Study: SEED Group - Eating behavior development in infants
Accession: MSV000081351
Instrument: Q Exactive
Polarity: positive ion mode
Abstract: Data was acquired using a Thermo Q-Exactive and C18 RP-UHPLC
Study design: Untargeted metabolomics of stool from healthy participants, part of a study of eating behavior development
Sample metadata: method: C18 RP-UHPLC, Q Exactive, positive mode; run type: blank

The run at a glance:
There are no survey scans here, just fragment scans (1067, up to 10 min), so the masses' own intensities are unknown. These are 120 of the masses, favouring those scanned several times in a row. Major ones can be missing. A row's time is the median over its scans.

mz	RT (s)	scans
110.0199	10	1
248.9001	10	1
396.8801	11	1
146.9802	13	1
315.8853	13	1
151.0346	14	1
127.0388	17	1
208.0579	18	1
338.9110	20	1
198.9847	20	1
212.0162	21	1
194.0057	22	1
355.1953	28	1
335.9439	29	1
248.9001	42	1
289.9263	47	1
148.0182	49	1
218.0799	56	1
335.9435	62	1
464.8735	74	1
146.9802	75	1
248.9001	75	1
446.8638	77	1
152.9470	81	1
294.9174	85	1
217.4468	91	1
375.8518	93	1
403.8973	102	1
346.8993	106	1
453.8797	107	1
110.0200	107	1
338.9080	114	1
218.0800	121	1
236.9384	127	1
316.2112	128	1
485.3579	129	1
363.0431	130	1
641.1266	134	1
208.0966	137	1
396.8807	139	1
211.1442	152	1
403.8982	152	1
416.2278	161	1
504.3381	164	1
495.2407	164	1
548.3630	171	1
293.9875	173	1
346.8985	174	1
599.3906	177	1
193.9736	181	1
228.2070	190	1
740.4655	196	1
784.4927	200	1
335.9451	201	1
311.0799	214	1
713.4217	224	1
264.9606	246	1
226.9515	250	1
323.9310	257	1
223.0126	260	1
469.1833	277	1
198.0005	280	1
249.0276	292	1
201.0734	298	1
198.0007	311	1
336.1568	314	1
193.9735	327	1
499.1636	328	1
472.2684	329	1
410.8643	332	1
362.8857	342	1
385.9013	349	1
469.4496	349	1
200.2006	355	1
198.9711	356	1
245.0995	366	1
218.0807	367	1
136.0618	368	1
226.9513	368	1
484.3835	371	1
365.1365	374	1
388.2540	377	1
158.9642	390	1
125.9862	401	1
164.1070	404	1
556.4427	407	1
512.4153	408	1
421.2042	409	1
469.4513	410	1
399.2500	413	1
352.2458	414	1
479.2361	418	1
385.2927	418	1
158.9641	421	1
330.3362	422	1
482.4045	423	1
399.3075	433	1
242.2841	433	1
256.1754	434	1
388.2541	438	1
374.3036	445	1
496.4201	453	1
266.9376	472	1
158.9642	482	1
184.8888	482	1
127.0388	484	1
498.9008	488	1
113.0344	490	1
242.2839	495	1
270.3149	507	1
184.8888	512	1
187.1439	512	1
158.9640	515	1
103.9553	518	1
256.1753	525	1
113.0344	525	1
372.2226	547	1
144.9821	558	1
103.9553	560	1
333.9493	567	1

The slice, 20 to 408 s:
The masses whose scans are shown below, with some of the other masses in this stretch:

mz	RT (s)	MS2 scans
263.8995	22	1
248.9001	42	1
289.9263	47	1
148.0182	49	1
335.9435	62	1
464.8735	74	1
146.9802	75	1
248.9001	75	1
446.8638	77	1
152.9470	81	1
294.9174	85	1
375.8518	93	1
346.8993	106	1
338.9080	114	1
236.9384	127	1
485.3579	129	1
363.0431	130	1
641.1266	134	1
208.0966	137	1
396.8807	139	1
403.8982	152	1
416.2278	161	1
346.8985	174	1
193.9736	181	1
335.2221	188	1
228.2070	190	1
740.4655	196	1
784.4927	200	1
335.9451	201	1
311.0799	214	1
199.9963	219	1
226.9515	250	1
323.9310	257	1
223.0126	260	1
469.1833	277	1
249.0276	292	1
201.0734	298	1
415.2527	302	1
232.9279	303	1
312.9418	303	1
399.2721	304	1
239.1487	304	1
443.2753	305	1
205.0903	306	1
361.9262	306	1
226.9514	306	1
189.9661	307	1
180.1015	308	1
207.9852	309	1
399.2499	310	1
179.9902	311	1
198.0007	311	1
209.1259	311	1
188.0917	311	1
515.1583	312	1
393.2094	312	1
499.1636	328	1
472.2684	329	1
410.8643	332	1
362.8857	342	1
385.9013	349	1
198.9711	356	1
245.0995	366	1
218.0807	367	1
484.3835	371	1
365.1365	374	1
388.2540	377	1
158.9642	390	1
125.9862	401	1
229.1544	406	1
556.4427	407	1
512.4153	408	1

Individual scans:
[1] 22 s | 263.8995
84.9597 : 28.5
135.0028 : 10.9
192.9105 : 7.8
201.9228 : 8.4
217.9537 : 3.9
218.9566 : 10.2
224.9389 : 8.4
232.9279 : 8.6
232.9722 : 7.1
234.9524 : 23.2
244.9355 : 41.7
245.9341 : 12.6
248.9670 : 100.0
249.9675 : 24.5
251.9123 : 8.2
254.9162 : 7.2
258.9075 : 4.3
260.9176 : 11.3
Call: Likely inorganic or metal-containing ion.

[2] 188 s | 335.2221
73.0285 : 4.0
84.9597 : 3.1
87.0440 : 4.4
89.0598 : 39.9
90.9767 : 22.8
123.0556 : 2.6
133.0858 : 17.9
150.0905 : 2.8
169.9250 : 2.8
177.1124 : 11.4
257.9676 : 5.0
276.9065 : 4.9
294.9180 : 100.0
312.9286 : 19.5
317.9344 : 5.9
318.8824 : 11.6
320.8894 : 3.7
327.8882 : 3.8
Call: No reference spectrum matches. No formula scored well. Small ions: 133.0858 C6H13O3+, 89.0598 C4H9O2+. Often a marker: 133.0858 (polyethylene glycol unit), 89.0598 (polyethylene glycol unit); isomers are possible.

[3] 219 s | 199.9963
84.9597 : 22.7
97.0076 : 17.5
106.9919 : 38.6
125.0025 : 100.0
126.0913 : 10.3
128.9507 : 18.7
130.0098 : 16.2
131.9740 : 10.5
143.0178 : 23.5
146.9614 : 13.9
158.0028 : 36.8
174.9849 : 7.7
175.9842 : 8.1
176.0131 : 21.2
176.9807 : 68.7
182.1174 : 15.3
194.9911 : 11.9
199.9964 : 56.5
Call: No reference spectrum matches. No formula scored well.

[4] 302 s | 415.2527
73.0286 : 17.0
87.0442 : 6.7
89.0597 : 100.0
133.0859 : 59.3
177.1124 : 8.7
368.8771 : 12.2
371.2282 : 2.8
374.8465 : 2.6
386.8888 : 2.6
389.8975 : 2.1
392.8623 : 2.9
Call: Tentatively Nonaethylene glycol, OCCOCCOCCOCCOCCOCCOCCOCCOCCO (C18H38O10, [M+H]+). Class: Organooxygen compounds.
Possible structures for C18H38O10 [M+H]+ (probability): Nonaethylene glycol, OCCOCCOCCOCCOCCOCCOCCOCCOCCO 0.60 | not listed 0.40
Annotated peaks: 73.0286 C3H5O2+ | 87.0442 C4H7O2+ | 89.0597 C4H9O2+ | 133.0859 C6H13O3+ | 177.1124 C8H17O4+

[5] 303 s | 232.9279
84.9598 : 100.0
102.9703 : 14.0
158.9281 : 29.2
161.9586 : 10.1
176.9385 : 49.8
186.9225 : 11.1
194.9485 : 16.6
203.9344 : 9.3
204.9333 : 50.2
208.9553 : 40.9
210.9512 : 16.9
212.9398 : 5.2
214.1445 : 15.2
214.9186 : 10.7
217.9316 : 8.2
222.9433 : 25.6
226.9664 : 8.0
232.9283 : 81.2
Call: Likely inorganic or metal-containing ion.

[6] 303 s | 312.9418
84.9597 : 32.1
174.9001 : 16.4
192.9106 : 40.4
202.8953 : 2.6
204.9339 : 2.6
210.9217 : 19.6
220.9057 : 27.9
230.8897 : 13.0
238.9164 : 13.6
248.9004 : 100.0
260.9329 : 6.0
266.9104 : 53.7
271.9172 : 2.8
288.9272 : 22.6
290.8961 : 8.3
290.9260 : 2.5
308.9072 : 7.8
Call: Likely inorganic or metal-containing ion.

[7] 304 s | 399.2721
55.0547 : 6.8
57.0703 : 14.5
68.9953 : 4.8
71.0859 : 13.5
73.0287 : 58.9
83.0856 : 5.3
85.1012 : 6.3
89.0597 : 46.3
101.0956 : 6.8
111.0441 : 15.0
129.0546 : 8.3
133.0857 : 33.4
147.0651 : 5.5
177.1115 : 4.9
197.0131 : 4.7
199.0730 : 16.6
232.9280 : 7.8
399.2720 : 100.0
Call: Best ion formula, uncertain: C22H39O6+. A better scan would help confirm this.
Annotated peaks: 55.0547 C4H7+ | 57.0703 C4H9+ | 71.0859 C5H11+ | 73.0287 C3H5O2+ | 83.0856 C6H11+ | 85.1012 C6H13+ | 101.0956 C6H13O+ | 111.0441 C6H7O2+ | 129.0546 C6H9O3+ | 147.0651 C6H11O4+ | 399.2720 precursor

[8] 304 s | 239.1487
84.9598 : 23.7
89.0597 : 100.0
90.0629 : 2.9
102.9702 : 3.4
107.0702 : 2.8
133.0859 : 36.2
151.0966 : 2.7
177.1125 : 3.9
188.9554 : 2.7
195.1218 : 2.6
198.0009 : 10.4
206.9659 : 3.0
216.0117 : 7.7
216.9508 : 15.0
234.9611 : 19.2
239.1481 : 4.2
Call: Likely pentaethylene glycol, OCCOCCOCCOCCOCCO (C10H22O6, [M+H]+). Class: Organooxygen compounds.
Possible structures for C10H22O6 [M+H]+ (probability): pentaethylene glycol, OCCOCCOCCOCCOCCO 0.87 | not listed 0.13
Annotated peaks: 89.0597 C4H9O2+ | 133.0859 C6H13O3+ | 239.1481 precursor

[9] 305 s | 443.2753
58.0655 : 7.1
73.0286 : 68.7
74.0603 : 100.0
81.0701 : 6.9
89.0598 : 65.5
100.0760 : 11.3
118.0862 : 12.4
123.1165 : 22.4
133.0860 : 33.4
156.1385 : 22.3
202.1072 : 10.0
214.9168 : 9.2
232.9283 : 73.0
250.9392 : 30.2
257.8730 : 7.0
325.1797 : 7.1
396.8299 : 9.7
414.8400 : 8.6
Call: Best ion formula, uncertain: C22H39N2O7+. A better scan would help confirm this.
Annotated peaks: 58.0655 C3H8N+ | 73.0286 C3H5O2+ | 74.0603 C3H8NO+ | 81.0701 C6H9+ | 89.0598 C4H9O2+ | 100.0760 C5H10NO+ | 118.0862 C5H12NO2+ | 123.1165 C9H15+ | 133.0860 C6H13O3+ | 156.1385 C9H18NO+ | 202.1072 C9H16NO4+ | 325.1797 C21H25O3+

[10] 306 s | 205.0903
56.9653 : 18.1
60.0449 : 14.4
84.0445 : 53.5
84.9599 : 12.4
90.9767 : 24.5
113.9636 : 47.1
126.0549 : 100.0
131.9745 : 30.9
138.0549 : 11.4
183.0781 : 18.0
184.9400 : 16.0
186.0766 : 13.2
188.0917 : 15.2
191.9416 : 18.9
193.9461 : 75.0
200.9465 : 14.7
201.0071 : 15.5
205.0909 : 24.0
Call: The ion is C8H14NO5+. The selected precursor is its M+1 isotope peak.

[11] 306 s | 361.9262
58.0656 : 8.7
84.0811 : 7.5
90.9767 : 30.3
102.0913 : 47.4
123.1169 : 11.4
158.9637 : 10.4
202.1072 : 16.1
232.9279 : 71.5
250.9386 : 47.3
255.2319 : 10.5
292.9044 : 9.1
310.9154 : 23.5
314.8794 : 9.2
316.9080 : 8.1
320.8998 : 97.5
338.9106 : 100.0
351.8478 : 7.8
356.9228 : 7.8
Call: Likely inorganic or metal-containing ion.

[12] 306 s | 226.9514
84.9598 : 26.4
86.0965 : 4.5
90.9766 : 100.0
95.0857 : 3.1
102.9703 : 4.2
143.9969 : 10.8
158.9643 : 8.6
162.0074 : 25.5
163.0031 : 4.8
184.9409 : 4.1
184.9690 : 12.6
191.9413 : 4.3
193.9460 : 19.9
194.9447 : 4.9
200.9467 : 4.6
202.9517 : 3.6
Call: Likely salt cluster ion.

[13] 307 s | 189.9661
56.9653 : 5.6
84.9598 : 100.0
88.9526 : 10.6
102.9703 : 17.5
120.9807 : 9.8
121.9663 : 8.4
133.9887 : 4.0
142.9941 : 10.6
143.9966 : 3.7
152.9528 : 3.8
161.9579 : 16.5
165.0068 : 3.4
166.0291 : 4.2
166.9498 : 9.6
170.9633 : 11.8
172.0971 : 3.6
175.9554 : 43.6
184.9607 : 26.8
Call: Likely inorganic or metal-containing ion.

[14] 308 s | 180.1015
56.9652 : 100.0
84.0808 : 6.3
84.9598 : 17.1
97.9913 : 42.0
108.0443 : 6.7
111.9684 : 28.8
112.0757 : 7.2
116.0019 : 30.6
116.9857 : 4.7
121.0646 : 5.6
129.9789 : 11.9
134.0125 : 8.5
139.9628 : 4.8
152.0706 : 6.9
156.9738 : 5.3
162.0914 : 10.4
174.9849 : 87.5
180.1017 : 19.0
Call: Ion C10H14NO2+, likely [M+H]+ of C10H13NO2; structure open. Some main peaks are unassigned, so the spectrum may be mixed.

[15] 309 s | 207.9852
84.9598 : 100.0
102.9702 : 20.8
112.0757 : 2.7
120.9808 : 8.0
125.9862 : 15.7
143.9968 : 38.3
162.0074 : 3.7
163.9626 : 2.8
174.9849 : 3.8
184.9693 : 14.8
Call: Likely inorganic or metal-containing ion.

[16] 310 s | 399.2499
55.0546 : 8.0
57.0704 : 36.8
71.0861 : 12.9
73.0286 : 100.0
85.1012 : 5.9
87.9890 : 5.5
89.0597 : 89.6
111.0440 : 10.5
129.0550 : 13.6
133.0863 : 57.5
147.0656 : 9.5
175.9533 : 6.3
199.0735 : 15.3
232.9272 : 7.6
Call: Tentatively Tri(butoxyethyl)phosphate, CCCCOCCOP(=O)(OCCOCCCC)OCCOCCCC (C18H39O7P, [M+H]+).
Possible structures for C18H39O7P [M+H]+ (probability): Tri(butoxyethyl)phosphate, CCCCOCCOP(=O)(OCCOCCCC)OCCOCCCC 0.70 | not listed 0.30
Annotated peaks: 55.0546 C4H7+ | 57.0704 C4H9+ | 71.0861 C5H11+ | 73.0286 C3H5O2+ | 85.1012 C6H13+ | 89.0597 C4H9O2+ | 111.0440 C6H7O2+ | 129.0550 C6H9O3+ | 133.0863 C6H13O3+ | 147.0656 C6H11O4+ | 199.0735 C6H16O5P+

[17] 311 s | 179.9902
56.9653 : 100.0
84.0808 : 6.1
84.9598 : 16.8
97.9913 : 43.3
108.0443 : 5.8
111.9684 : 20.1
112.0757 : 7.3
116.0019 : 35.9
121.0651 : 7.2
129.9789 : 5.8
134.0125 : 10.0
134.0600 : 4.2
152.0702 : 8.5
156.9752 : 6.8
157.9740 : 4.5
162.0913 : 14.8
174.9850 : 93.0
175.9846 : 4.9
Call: Probably not a sample metabolite as such: calcium adduct ion, CaC5H6N3S+.

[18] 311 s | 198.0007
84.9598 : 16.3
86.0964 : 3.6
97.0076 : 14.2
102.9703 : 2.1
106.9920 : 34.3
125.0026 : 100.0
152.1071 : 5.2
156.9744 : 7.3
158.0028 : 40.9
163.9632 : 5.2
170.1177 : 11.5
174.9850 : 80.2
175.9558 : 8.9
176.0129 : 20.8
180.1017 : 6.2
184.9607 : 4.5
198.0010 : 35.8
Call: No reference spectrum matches. No formula scored well.

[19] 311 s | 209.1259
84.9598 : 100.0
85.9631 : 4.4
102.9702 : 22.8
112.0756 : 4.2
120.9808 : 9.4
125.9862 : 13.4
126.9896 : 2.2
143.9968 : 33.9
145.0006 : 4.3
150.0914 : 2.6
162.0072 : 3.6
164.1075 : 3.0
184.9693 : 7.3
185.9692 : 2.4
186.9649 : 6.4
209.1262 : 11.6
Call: The ion is C9H18N2NaO2+. This ion alone may not settle the call. Some main peaks are unassigned, so the spectrum may be mixed.

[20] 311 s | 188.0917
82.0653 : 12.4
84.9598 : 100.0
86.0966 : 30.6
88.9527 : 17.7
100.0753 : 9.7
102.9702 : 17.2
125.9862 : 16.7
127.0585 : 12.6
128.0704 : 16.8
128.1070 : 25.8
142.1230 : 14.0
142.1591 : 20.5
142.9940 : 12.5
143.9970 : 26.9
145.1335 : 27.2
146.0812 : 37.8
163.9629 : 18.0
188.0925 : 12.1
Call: Best ion formula, uncertain: C8H14NO4+. Some main peaks are unassigned, so the spectrum may be mixed.

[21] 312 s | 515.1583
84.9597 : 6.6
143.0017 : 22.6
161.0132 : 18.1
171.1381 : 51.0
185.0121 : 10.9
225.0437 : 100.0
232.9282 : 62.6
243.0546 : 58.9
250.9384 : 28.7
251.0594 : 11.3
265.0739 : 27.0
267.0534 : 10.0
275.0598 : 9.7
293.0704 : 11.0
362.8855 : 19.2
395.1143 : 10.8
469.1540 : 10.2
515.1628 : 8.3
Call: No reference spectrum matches. No formula scored well. Mass differences fit CH2O2 to 469.1540. Small ions: 171.1381 C10H19O2+.

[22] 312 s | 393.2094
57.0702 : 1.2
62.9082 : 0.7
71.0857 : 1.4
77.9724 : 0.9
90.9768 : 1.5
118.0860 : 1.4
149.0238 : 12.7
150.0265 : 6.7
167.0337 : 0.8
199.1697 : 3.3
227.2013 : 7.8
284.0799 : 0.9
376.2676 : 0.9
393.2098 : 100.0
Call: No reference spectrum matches. No formula scored well. Small ions: 118.0860 C5H12NO2+, 71.0857 C5H11+, 57.0702 C4H9+.

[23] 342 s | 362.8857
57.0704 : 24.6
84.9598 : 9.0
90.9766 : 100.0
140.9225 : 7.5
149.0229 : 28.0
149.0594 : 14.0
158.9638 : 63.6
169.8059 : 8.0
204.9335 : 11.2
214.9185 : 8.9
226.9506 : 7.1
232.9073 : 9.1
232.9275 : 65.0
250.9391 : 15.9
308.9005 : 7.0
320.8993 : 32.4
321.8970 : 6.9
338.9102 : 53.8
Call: Likely inorganic or metal-containing ion.

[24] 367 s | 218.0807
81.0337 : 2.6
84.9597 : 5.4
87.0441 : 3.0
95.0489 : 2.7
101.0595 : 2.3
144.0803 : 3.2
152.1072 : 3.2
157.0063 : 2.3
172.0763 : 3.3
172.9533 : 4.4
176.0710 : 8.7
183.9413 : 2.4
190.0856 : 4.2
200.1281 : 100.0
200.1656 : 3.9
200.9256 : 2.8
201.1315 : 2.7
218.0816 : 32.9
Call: Best ion formula, uncertain: C12H12NO3+. The call may need more than this one scan.

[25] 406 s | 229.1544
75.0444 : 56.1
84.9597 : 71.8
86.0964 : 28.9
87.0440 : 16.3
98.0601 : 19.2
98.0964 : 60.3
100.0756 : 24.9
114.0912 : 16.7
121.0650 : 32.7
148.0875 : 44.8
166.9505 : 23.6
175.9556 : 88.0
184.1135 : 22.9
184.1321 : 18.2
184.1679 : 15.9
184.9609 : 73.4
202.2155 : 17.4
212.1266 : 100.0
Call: Best ion formula, uncertain: C11H21N2O3+. This ion alone may not settle the call.

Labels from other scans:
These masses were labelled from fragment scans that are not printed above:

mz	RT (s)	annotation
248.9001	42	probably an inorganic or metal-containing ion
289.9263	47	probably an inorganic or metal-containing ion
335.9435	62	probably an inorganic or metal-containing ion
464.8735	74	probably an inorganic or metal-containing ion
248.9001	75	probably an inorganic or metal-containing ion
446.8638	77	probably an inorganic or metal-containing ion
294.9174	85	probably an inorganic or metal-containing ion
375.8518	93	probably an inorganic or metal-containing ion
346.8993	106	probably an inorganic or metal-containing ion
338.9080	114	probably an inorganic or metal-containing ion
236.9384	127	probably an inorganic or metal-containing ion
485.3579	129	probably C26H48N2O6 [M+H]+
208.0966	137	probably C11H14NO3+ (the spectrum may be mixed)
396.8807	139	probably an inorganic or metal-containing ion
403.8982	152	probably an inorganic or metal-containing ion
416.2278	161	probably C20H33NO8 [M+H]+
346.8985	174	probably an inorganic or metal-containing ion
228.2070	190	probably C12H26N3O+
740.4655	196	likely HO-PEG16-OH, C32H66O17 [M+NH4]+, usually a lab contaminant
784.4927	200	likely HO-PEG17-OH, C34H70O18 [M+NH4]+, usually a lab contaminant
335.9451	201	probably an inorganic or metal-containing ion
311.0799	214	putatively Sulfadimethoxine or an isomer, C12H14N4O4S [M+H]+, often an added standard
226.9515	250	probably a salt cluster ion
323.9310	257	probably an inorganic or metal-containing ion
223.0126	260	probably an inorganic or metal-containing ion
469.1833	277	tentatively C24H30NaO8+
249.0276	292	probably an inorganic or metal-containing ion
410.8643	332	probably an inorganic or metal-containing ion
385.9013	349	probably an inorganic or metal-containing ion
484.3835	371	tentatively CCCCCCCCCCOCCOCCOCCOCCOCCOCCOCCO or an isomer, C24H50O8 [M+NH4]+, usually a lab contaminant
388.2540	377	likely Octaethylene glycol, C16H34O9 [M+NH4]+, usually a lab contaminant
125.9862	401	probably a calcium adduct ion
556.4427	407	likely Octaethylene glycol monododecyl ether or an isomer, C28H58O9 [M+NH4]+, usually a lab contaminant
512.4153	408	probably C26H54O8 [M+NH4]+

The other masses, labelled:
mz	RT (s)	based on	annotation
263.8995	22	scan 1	probably an inorganic or metal-containing ion
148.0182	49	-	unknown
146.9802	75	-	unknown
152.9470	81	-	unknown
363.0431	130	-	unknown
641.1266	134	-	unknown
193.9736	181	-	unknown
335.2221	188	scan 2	unknown
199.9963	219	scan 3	unknown
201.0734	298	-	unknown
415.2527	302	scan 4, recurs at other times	tentatively Nonaethylene glycol, C18H38O10 [M+H]+, usually a lab contaminant (perhaps background, or a peak's tail)
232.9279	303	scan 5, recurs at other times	probably an inorganic or metal-containing ion (perhaps background, or a peak's tail)
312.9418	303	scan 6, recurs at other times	probably an inorganic or metal-containing ion (perhaps background, or a peak's tail)
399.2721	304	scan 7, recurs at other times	tentatively C22H39O6+ (perhaps background, or a peak's tail)
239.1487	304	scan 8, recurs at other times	likely pentaethylene glycol, C10H22O6 [M+H]+, usually a lab contaminant (perhaps background, or a peak's tail)
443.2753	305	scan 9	tentatively C22H39N2O7+
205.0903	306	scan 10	perhaps an isotope peak of C8H14NO5+
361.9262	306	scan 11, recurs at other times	probably an inorganic or metal-containing ion (perhaps background, or a peak's tail)
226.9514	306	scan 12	probably a salt cluster ion
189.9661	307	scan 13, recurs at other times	probably an inorganic or metal-containing ion (perhaps background, or a peak's tail)
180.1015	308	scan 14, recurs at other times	probably C10H13NO2 [M+H]+ (the spectrum may be mixed) (perhaps background, or a peak's tail)
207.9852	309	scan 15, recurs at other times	probably an inorganic or metal-containing ion (perhaps background, or a peak's tail)
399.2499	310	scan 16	tentatively Tri(butoxyethyl)phosphate, C18H39O7P [M+H]+, usually a lab contaminant
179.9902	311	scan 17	probably a calcium adduct ion
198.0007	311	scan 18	unknown
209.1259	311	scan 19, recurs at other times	probably C9H18N2NaO2+ (the spectrum may be mixed) (perhaps background, or a peak's tail)
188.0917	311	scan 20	tentatively C8H14NO4+ (the spectrum may be mixed)
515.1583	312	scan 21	unknown
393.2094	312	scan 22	unknown
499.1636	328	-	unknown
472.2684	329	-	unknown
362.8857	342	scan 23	probably an inorganic or metal-containing ion
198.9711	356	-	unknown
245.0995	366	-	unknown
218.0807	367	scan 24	tentatively C12H12NO3+
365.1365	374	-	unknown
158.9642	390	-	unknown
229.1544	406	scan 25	tentatively C11H21N2O3+